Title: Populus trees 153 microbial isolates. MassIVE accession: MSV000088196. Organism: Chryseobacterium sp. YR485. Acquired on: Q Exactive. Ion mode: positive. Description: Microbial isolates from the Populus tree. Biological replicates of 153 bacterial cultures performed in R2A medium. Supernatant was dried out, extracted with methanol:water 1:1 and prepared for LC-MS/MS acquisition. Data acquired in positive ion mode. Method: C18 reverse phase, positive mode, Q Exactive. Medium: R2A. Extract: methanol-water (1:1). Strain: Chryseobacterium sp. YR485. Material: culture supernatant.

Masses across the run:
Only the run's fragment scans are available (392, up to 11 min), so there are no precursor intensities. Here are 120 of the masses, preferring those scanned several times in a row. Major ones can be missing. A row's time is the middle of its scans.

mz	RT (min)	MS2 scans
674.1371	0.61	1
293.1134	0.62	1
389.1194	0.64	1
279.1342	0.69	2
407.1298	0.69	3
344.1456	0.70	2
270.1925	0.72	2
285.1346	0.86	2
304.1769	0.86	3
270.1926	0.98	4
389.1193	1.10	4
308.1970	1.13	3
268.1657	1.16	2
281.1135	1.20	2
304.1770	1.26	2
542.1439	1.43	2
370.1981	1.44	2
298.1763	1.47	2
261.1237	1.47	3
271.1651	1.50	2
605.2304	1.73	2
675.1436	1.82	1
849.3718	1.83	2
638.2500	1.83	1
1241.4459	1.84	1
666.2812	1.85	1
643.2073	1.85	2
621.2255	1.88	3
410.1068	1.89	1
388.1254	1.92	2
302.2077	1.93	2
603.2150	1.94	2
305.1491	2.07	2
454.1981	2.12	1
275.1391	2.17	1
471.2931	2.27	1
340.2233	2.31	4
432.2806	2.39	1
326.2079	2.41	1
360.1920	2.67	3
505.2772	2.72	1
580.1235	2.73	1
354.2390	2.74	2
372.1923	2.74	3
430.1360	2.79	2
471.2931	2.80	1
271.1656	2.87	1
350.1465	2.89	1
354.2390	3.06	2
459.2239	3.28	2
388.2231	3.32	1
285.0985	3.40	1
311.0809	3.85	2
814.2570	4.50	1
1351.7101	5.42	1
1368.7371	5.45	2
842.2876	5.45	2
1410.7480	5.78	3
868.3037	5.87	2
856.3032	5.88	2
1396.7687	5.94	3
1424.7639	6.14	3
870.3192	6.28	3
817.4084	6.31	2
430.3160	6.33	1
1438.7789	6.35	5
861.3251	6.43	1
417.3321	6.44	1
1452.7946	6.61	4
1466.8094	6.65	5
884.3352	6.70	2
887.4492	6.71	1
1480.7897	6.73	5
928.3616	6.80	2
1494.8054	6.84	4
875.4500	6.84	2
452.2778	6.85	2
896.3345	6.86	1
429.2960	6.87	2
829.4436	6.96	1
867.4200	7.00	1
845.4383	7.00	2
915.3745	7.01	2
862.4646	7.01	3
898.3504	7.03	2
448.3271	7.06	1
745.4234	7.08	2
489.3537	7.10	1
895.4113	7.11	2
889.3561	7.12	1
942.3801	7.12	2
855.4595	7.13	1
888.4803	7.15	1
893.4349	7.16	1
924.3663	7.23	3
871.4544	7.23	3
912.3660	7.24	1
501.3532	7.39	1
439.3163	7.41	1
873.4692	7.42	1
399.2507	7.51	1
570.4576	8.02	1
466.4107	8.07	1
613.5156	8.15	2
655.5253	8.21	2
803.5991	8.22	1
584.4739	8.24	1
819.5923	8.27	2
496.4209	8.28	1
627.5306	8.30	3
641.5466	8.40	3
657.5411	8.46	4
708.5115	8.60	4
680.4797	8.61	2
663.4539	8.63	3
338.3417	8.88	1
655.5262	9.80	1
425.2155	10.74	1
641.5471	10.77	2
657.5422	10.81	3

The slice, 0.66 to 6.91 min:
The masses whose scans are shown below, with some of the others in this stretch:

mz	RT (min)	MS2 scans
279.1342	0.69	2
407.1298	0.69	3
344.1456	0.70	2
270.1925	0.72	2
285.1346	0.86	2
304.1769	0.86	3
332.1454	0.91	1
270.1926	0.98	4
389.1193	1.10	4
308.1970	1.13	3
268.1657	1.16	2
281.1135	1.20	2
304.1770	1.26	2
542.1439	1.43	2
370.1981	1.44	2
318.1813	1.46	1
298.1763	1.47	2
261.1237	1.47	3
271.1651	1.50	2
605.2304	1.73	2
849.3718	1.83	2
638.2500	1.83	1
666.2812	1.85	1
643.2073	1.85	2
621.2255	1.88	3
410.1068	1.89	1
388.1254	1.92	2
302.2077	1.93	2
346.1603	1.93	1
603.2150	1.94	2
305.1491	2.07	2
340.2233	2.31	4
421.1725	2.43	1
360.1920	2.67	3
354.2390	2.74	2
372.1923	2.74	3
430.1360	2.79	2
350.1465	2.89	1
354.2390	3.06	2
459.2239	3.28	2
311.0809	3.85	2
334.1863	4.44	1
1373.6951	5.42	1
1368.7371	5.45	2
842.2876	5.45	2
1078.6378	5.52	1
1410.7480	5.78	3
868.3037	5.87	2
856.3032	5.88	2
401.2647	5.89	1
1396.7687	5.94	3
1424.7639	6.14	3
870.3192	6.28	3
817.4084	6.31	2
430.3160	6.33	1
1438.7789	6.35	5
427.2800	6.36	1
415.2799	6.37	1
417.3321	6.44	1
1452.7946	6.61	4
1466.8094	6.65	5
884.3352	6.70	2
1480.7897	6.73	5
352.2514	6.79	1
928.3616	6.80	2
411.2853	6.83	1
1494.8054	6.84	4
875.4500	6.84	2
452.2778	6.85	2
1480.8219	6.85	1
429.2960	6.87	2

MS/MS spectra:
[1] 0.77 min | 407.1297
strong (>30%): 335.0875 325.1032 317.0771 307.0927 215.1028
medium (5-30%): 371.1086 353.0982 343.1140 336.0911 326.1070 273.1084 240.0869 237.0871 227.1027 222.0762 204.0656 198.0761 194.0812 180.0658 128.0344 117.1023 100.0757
Ion C15H23N2O11+, likely [M+H]+ of C15H22N2O11; structure open.
Assigned peaks:
  371.1086 = C15H19N2O9+ loss of 2 H2O
  353.0982 = C15H17N2O8+ loss of 3 H2O
  343.1140 = C14H19N2O8+ loss of CH2O2 + H2O
  335.0875 = C15H15N2O7+
  325.1032 = C14H17N2O7+
  317.0771 = C15H13N2O6+
  307.0927 = C14H15N2O6+
  273.1084 = C11H17N2O6+
  240.0869 = C11H14NO5+
  237.0871 = C11H13N2O4+
  227.1027 = C10H15N2O4+
  222.0762 = C11H12NO4+
  215.1028 = C9H15N2O4+
  204.0656 = C11H10NO3+
  198.0761 = C9H12NO4+
  194.0812 = C10H12NO3+
  180.0658 = C9H10NO3+
  128.0344 = C5H6NO3+
  117.1023 = C5H13N2O+
  100.0757 = C5H10NO+

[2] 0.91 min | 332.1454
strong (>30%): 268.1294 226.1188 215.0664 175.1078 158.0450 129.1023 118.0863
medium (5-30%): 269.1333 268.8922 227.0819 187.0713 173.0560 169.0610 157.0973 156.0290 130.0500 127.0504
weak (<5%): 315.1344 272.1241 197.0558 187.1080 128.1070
Ion C13H22N3O7+, likely [M+H]+ of C13H21N3O7; structure open.
Structure candidates for C13H21N3O7 [M+H]+, most likely first:
  CC(=O)NC(CC(=O)O)C(=O)NCC(=O)NC(C(=O)O)C(C)C (in silico), p=0.12
  something else, p=0.88
Assigned peaks:
  272.1241 = C11H18N3O5+ loss of C2H4O2
  268.1294 = C12H18N3O4+ loss of CH2O2 + H2O
  226.1188 = C10H16N3O3+
  215.0664 = C8H11N2O5+
  197.0558 = C8H9N2O4+
  187.0713 = C7H11N2O4+
  175.1078 = C7H15N2O3+
  173.0560 = C6H9N2O4+
  169.0610 = C7H9N2O3+
  158.0450 = C6H8NO4+
  157.0973 = C7H13N2O2+
  156.0290 = C6H6NO4+
  130.0500 = C5H8NO3+
  129.1023 = C6H13N2O+
  127.0504 = C5H7N2O2+
  118.0863 = C5H12NO2+

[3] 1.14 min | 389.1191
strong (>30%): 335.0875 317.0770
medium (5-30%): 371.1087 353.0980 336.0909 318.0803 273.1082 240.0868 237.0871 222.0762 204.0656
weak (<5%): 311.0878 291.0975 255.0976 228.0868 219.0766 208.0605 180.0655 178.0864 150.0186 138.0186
Ion C15H21N2O10+, likely [M+H]+ of C15H20N2O10; structure open.
Assigned peaks:
  371.1087 = C15H19N2O9+ loss of H2O
  353.0980 = C15H17N2O8+ loss of 2 H2O
  335.0875 = C15H15N2O7+ loss of 3 H2O
  317.0770 = C15H13N2O6+
  273.1082 = C11H17N2O6+
  255.0976 = C11H15N2O5+
  240.0868 = C11H14NO5+
  237.0871 = C11H13N2O4+
  222.0762 = C11H12NO4+
  204.0656 = C11H10NO3+
  150.0186 = C7H4NO3+

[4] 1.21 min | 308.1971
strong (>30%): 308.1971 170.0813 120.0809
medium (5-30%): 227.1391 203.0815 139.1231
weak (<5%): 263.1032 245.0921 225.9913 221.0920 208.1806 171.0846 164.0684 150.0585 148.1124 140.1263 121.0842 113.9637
Ion formula C16H26N3O3+; adduct and structure open.
Assigned peaks:
  308.1971 = C16H26N3O3+ precursor
  227.1391 = C11H19N2O3+ loss of C5H7N
  170.0813 = C8H12NO3+
  139.1231 = C8H15N2+
  120.0809 = C8H10N+

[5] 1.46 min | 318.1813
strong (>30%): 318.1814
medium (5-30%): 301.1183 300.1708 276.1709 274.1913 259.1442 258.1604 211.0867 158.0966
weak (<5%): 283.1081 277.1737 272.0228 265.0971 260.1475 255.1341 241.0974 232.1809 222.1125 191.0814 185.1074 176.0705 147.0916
Tentative composition C17H24N3O3+.
Assigned peaks:
  318.1814 = C17H24N3O3+ precursor
  300.1708 = C17H22N3O2+ loss of H2O
  276.1709 = C15H22N3O2+ loss of C2H2O
  274.1913 = C16H24N3O+ loss of CO2
  259.1442 = C15H19N2O2+ loss of C2H5NO
  258.1604 = C15H20N3O+ loss of C2H4O2
  241.0974 = C14H13N2O2+
  232.1809 = C14H22N3+ loss of C3H2O3
  222.1125 = C12H16NO3+ loss of C5H8N2
  191.0814 = C10H11N2O2+
  185.1074 = C12H13N2+
  176.0705 = C10H10NO2+
  158.0966 = C11H12N+
  147.0916 = C9H11N2+

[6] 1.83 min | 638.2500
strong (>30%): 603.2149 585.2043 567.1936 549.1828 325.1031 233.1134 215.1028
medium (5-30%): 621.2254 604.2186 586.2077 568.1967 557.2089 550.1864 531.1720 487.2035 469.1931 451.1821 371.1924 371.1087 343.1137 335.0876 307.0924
Tentative composition C24H40N5O15+.
Assigned peaks:
  621.2254 = C24H37N4O15+ loss of NH3
  603.2149 = C24H35N4O14+ loss of H2O + NH3
  585.2043 = C24H33N4O13+ loss of 2 H2O + NH3
  567.1936 = C24H31N4O12+
  557.2089 = C23H33N4O12+
  451.1821 = C19H31O12+
  371.1087 = C15H19N2O9+
  343.1137 = C14H19N2O8+
  335.0876 = C15H15N2O7+
  325.1031 = C14H17N2O7+
  307.0924 = C14H15N2O6+
  233.1134 = C9H17N2O5+
  215.1028 = C9H15N2O4+

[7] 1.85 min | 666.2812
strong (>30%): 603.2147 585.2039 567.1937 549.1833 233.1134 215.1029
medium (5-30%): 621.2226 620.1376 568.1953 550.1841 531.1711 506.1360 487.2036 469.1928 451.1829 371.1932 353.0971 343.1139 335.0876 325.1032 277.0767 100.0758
Neutral losses: C2H7N to 621.2226. Low-mass fragments fit 100.0758 C5H10NO+. Formula candidates: C38H40N3O8+, score 0.09. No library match.

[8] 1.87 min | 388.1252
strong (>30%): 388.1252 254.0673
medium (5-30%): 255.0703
Tentatively Cc1cc2nc3c(=O)[nH]c(=O)nc-3n(CC(O)C(O)C(O)CO)c2cc1C#N or a related isomer (C17H17N5O6, [M+H]+).
Structure candidates for C17H17N5O6 [M+H]+, most likely first:
  Cc1cc2nc3c(=O)[nH]c(=O)nc-3n(CC(O)C(O)C(O)CO)c2cc1C#N, p=0.30
  [C-]#[N+]c1cc2c(cc1C)nc1c(=O)[nH]c(=O)nc-1n2CC(O)C(O)C(O)CO, p=0.16
  something else, p=0.54
Assigned peaks:
  388.1252 = C17H18N5O6+ precursor
  254.0673 = C12H8N5O2+

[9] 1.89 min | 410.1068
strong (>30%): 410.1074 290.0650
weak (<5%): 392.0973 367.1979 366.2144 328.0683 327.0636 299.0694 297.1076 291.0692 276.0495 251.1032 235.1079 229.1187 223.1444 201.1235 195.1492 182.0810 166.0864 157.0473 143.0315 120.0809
Comes out with scan 8, and together they fit one molecule, C17H17N5O6, as [M+H]+ there and [M+Na]+ here. So this ion is probably C17H17N5NaO6+.
Structure candidates for C17H17N5O6 [M+Na]+, most likely first:
  Cc1cc2nc3c(=O)[nH]c(=O)nc-3n(CC(O)C(O)C(O)CO)c2cc1C#N, p=0.11
  something else, p=0.89
Assigned peaks:
  410.1074 = C17H17N5NaO6+ precursor
  290.0650 = C13H9N5NaO2+
  251.1032 = C12H15N2O4+
  143.0315 = C4H8NaO4+

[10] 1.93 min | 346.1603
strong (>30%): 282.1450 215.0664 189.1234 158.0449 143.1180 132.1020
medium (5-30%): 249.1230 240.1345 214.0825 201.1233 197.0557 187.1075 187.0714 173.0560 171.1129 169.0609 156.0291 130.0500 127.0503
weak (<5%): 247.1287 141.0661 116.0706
Ion C14H24N3O7+, likely [M+H]+ of C14H23N3O7; structure open. Likely class: Polypeptides.
Assigned peaks:
  282.1450 = C13H20N3O4+ loss of CH2O2 + H2O
  249.1230 = C13H17N2O3+
  247.1287 = C10H19N2O5+ loss of C4H5NO2
  240.1345 = C11H18N3O3+
  215.0664 = C8H11N2O5+
  214.0825 = C8H12N3O4+
  201.1233 = C9H17N2O3+
  197.0557 = C8H9N2O4+
  189.1234 = C8H17N2O3+
  187.1075 = C8H15N2O3+
  187.0714 = C7H11N2O4+
  173.0560 = C6H9N2O4+
  171.1129 = C8H15N2O2+
  169.0609 = C7H9N2O3+
  158.0449 = C6H8NO4+
  156.0291 = C6H6NO4+
  143.1180 = C7H15N2O+
  141.0661 = C6H9N2O2+
  132.1020 = C6H14NO2+
  130.0500 = C5H8NO3+
  127.0503 = C5H7N2O2+
  116.0706 = C5H10NO2+

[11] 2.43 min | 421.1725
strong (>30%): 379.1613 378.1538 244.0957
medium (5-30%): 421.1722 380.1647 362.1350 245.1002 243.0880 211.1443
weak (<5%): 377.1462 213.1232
Ion C19H25N4O7+, likely [M+H]+ of C19H24N4O7; structure open.
Structure candidates for C19H24N4O7 [M+H]+, most likely first:
  CC(=O)N1c2cc(C)c(C)cc2N(CC(O)C(O)C(O)CO)c2[nH]c(=O)[nH]c(=O)c21 (in silico), p=0.20
  something else, p=0.80
Assigned peaks:
  421.1722 = C19H25N4O7+ precursor
  379.1613 = C17H23N4O6+ loss of C2H2O
  362.1350 = C17H20N3O6+ loss of C2H5NO
  244.0957 = C12H12N4O2+•
  243.0880 = C12H11N4O2+
  211.1443 = C11H19N2O2+

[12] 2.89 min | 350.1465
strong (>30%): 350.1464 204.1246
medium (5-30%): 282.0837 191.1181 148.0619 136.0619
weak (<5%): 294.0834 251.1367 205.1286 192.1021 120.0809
Ion C15H20N5O5+, likely [M+H]+ of C15H19N5O5; structure open.
Structure candidates for C15H19N5O5 [M+H]+, most likely first:
  CC(C)=CCNc1ncnc2c1ncn2C1OC(C(=O)O)C(O)C1O (in silico), p=0.14
  something else, p=0.86
Assigned peaks:
  350.1464 = C15H20N5O5+ precursor
  294.0834 = C11H12N5O5+ loss of C4H8
  282.0837 = C10H12N5O5+ loss of C5H8
  204.1246 = C10H14N5+
  191.1181 = C11H15N2O+
  148.0619 = C6H6N5+
  136.0619 = C5H6N5+
  120.0809 = C8H10N+

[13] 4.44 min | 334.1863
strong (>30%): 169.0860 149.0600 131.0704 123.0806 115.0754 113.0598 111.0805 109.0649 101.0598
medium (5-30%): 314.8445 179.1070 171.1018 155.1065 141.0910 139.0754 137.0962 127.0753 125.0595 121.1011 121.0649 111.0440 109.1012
Ion C15H28NO7+, likely [M+NH4]+ of C15H24O7; structure open.
Assigned peaks:
  179.1070 = C11H15O2+
  171.1018 = C9H15O3+
  169.0860 = C9H13O3+
  155.1065 = C9H15O2+
  149.0600 = C9H9O2+
  141.0910 = C8H13O2+
  139.0754 = C8H11O2+
  137.0962 = C9H13O+
  131.0704 = C6H11O3+
  127.0753 = C7H11O2+
  125.0595 = C7H9O2+
  123.0806 = C8H11O+
  121.1011 = C9H13+
  121.0649 = C8H9O+
  115.0754 = C6H11O2+
  113.0598 = C6H9O2+
  111.0805 = C7H11O+
  111.0440 = C6H7O2+
  109.1012 = C8H13+
  109.0649 = C7H9O+
  101.0598 = C5H9O2+

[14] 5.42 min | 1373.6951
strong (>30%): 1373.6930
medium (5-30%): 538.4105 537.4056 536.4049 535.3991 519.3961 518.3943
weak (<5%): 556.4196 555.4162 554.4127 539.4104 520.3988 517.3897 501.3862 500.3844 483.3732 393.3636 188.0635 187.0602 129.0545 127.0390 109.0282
Low-mass fragments fit 129.0545 C6H9O3+, 127.0390 C6H7O3+, 109.0282 C6H5O2+. Formula: undetermined. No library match.

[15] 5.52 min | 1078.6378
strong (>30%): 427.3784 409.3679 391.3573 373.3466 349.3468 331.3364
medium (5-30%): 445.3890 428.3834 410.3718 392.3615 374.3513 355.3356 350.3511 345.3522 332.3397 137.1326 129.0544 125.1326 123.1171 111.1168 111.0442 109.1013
Low-mass fragments fit 137.1326 C10H17+, 129.0544 C6H9O3+, 125.1326 C9H17+, 123.1171 C9H15+, 111.1168 C8H15+, 111.0442 C6H7O2+, 109.1013 C8H13+. Formula: undetermined. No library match.

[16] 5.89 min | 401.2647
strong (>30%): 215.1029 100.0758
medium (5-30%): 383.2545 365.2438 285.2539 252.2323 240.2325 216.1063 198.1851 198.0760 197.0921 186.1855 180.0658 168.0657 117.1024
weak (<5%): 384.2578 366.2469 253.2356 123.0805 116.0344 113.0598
Ion C20H37N2O6+, likely [M+H]+ of C20H36N2O6; structure open.
Assigned peaks:
  383.2545 = C20H35N2O5+ loss of H2O
  365.2438 = C20H33N2O4+ loss of 2 H2O
  285.2539 = C16H33N2O2+
  252.2323 = C16H30NO+
  240.2325 = C15H30NO+
  215.1029 = C9H15N2O4+
  198.1851 = C12H24NO+
  198.0760 = C9H12NO4+
  197.0921 = C9H13N2O3+
  186.1855 = C11H24NO+
  180.0658 = C9H10NO3+
  168.0657 = C8H10NO3+
  117.1024 = C5H13N2O+
  100.0758 = C5H10NO+

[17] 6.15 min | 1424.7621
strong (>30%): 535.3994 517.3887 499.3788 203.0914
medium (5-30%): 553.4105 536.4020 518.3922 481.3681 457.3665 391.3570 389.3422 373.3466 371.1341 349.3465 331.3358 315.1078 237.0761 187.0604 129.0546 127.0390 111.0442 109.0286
Low-mass fragments fit 129.0546 C6H9O3+, 127.0390 C6H7O3+, 111.0442 C6H7O2+, 109.0286 C6H5O2+. Formula: undetermined. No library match.

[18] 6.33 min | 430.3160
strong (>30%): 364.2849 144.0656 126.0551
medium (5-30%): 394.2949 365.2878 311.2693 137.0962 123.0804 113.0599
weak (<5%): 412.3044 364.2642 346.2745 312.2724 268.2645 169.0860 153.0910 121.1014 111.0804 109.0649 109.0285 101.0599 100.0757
Ion formula C23H44NO6+; adduct and structure open.
Assigned peaks:
  394.2949 = C23H40NO4+ loss of 2 H2O
  364.2849 = C22H38NO3+
  144.0656 = C6H10NO3+
  137.0962 = C9H13O+
  126.0551 = C6H8NO2+
  123.0804 = C8H11O+
  121.1014 = C9H13+
  113.0599 = C6H9O2+
  101.0599 = C5H9O2+
  100.0757 = C5H10NO+

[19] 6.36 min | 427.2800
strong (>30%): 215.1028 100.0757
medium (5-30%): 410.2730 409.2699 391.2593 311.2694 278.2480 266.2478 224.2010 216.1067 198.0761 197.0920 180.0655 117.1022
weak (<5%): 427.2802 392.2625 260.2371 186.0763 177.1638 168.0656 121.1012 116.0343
Tentative composition C22H39N2O6+.
Assigned peaks:
  427.2802 = C22H39N2O6+ precursor
  409.2699 = C22H37N2O5+ loss of H2O
  391.2593 = C22H35N2O4+ loss of 2 H2O
  311.2694 = C18H35N2O2+
  278.2480 = C18H32NO+
  266.2478 = C17H32NO+
  224.2010 = C14H26NO+
  215.1028 = C9H15N2O4+
  198.0761 = C9H12NO4+
  197.0920 = C9H13N2O3+
  180.0655 = C9H10NO3+
  177.1638 = C13H21+
  121.1012 = C9H13+
  117.1022 = C5H13N2O+
  100.0757 = C5H10NO+

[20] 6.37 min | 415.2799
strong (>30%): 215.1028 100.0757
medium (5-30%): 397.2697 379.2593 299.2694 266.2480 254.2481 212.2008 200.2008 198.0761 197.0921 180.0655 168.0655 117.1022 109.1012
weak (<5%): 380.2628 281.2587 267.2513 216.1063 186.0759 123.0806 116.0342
Ion C21H39N2O6+, likely [M+H]+ of C21H38N2O6; structure open.
Assigned peaks:
  397.2697 = C21H37N2O5+ loss of H2O
  379.2593 = C21H35N2O4+ loss of 2 H2O
  299.2694 = C17H35N2O2+
  266.2480 = C17H32NO+
  254.2481 = C16H32NO+
  215.1028 = C9H15N2O4+
  212.2008 = C13H26NO+
  200.2008 = C12H26NO+
  198.0761 = C9H12NO4+
  197.0921 = C9H13N2O3+
  180.0655 = C9H10NO3+
  168.0655 = C8H10NO3+
  123.0806 = C8H11O+
  117.1022 = C5H13N2O+
  109.1012 = C8H13+
  100.0757 = C5H10NO+

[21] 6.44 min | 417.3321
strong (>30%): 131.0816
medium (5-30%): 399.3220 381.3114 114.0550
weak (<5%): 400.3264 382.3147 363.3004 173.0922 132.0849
Ion C22H45N2O5+, likely [M+H]+ of C22H44N2O5; structure open. Likely class: Carboxylic acids and derivatives.
Assigned peaks:
  399.3220 = C22H43N2O4+ loss of H2O
  381.3114 = C22H41N2O3+ loss of 2 H2O
  363.3004 = C22H39N2O2+ loss of 3 H2O
  131.0816 = C5H11N2O2+
  114.0550 = C5H8NO2+

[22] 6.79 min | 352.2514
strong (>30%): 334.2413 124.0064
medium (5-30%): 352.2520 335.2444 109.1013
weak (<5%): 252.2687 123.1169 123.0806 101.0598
Ion C17H38NO4S+, likely [M+H]+ of C17H37NO4S; structure open.
Assigned peaks:
  352.2520 = C17H38NO4S+ precursor
  334.2413 = C17H36NO3S+ loss of H2O
  252.2687 = C17H34N+
  124.0064 = C2H6NO3S+
  109.1013 = C8H13+

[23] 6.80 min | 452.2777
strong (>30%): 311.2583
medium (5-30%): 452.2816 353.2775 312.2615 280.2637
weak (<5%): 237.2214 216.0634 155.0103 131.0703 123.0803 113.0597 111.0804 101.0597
[M+H]+ of LPE 16:1, C21H42NO7P (rule-based lipid annotation).
Assigned peaks:
  452.2816 = C21H43NO7P+ precursor
  311.2583 = C19H35O3+
  280.2637 = C18H34NO+
  155.0103 = C3H8O5P+

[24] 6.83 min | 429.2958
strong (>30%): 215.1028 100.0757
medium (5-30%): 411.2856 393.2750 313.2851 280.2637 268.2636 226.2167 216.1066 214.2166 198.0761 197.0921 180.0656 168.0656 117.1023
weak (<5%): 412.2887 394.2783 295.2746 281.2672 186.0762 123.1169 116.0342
Ion C22H41N2O6+, likely [M+H]+ of C22H40N2O6; structure open.
Assigned peaks:
  411.2856 = C22H39N2O5+ loss of H2O
  393.2750 = C22H37N2O4+ loss of 2 H2O
  313.2851 = C18H37N2O2+
  280.2637 = C18H34NO+
  268.2636 = C17H34NO+
  226.2167 = C14H28NO+
  215.1028 = C9H15N2O4+
  214.2166 = C13H28NO+
  198.0761 = C9H12NO4+
  197.0921 = C9H13N2O3+
  180.0656 = C9H10NO3+
  168.0656 = C8H10NO3+
  117.1023 = C5H13N2O+
  100.0757 = C5H10NO+

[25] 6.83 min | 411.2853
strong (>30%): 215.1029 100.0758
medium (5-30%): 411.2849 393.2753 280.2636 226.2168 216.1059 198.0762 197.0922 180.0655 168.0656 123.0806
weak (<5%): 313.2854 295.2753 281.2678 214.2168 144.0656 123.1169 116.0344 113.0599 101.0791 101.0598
Appears at about the same time as scan 24, and together they fit one molecule, C22H40N2O6, as [M+H]+ there and [M+H-H2O]+ here. That would make the ion C22H39N2O5+.
Assigned peaks:
  411.2849 = C22H39N2O5+ precursor
  393.2753 = C22H37N2O4+ loss of H2O
  280.2636 = C18H34NO+
  226.2168 = C14H28NO+
  215.1029 = C9H15N2O4+
  198.0762 = C9H12NO4+
  197.0922 = C9H13N2O3+
  180.0655 = C9H10NO3+
  168.0656 = C8H10NO3+
  123.0806 = C8H11O+
  100.0758 = C5H10NO+

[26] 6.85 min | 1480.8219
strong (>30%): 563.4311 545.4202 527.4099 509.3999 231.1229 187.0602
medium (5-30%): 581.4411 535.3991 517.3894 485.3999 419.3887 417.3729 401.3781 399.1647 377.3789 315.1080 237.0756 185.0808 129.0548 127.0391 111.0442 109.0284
Low-mass fragments fit 129.0548 C6H9O3+, 127.0391 C6H7O3+, 111.0442 C6H7O2+, 109.0284 C6H5O2+. Formula: undetermined. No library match.

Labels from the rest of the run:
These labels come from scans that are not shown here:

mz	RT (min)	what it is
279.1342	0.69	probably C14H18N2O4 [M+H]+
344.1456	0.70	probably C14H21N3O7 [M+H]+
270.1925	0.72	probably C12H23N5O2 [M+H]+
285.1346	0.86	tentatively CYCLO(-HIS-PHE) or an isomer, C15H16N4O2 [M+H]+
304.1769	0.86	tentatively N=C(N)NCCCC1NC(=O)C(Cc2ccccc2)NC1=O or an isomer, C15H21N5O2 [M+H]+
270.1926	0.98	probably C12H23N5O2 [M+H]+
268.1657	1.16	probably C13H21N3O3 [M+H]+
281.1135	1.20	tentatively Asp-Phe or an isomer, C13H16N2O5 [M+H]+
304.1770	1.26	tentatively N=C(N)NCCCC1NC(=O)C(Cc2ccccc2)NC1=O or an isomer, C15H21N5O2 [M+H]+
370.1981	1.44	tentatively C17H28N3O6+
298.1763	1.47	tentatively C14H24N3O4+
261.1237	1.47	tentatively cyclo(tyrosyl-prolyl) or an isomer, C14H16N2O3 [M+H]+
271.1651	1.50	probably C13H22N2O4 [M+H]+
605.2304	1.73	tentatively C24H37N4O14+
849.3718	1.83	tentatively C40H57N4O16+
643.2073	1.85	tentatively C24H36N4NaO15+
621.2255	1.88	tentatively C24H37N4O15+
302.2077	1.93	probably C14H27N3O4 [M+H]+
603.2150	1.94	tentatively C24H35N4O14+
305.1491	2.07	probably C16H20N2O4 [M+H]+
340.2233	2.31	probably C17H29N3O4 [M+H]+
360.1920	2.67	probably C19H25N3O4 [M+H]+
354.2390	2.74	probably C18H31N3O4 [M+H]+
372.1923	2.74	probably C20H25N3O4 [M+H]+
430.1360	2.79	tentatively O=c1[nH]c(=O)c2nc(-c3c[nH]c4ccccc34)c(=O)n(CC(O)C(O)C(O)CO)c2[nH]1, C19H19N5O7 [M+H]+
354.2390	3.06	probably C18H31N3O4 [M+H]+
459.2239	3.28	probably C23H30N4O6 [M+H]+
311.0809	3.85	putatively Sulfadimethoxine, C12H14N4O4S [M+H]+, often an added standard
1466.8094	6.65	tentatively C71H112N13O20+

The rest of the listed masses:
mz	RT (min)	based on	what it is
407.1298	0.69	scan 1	probably C15H22N2O11 [M+H]+
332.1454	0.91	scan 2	probably C13H21N3O7 [M+H]+
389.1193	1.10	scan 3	probably C15H20N2O10 [M+H]+
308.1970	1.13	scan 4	C16H26N3O3+
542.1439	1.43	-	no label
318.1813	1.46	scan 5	tentatively C17H24N3O3+
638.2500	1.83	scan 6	tentatively C24H40N5O15+
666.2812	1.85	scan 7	no label
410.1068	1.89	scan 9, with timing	probably [M+Na]+ of the molecule that gives 388.1254 (C17H17N5O6)
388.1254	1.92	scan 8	tentatively Cc1cc2nc3c(=O)[nH]c(=O)nc-3n(CC(O)C(O)C(O)CO)c2cc1C#N or an isomer, C17H17N5O6 [M+H]+
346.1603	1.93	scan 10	probably C14H23N3O7 [M+H]+
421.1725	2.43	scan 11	probably C19H24N4O7 [M+H]+
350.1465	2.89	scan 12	probably C15H19N5O5 [M+H]+
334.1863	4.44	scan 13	probably C15H24O7 [M+NH4]+
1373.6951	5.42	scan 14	no label
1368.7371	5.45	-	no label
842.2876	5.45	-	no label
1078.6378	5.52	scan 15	no label
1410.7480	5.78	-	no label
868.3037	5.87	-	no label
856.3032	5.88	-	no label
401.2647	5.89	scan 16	probably C20H36N2O6 [M+H]+
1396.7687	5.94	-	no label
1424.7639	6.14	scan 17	no label
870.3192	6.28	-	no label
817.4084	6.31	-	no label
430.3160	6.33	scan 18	C23H44NO6+
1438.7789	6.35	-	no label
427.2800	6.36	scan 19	tentatively C22H39N2O6+
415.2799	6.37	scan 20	probably C21H38N2O6 [M+H]+
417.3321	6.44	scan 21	probably C22H44N2O5 [M+H]+
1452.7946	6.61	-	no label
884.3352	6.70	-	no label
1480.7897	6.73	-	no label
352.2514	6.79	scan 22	probably C17H37NO4S [M+H]+
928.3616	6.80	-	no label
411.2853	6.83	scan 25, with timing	probably [M+H-H2O]+ of the molecule that gives 429.2960 (C22H40N2O6)
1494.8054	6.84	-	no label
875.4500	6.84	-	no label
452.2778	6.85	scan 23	LPE 16:1, C21H42NO7P [M+H]+
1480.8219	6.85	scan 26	no label
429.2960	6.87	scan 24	probably C22H40N2O6 [M+H]+

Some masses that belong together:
- At 1.92 min, 2 masses probably come from one molecule, tentatively Cc1cc2nc3c(=O)[nH]c(=O)nc-3n(CC(O)C(O)C(O)CO)c2cc1C#N or an isomer (C17H17N5O6): 388.1254 [M+H]+ and 410.1068 [M+Na]+.
- At 6.87 min, 2 masses probably come from one molecule, C22H40N2O6: 429.2960 [M+H]+ and 411.2853 [M+H-H2O]+.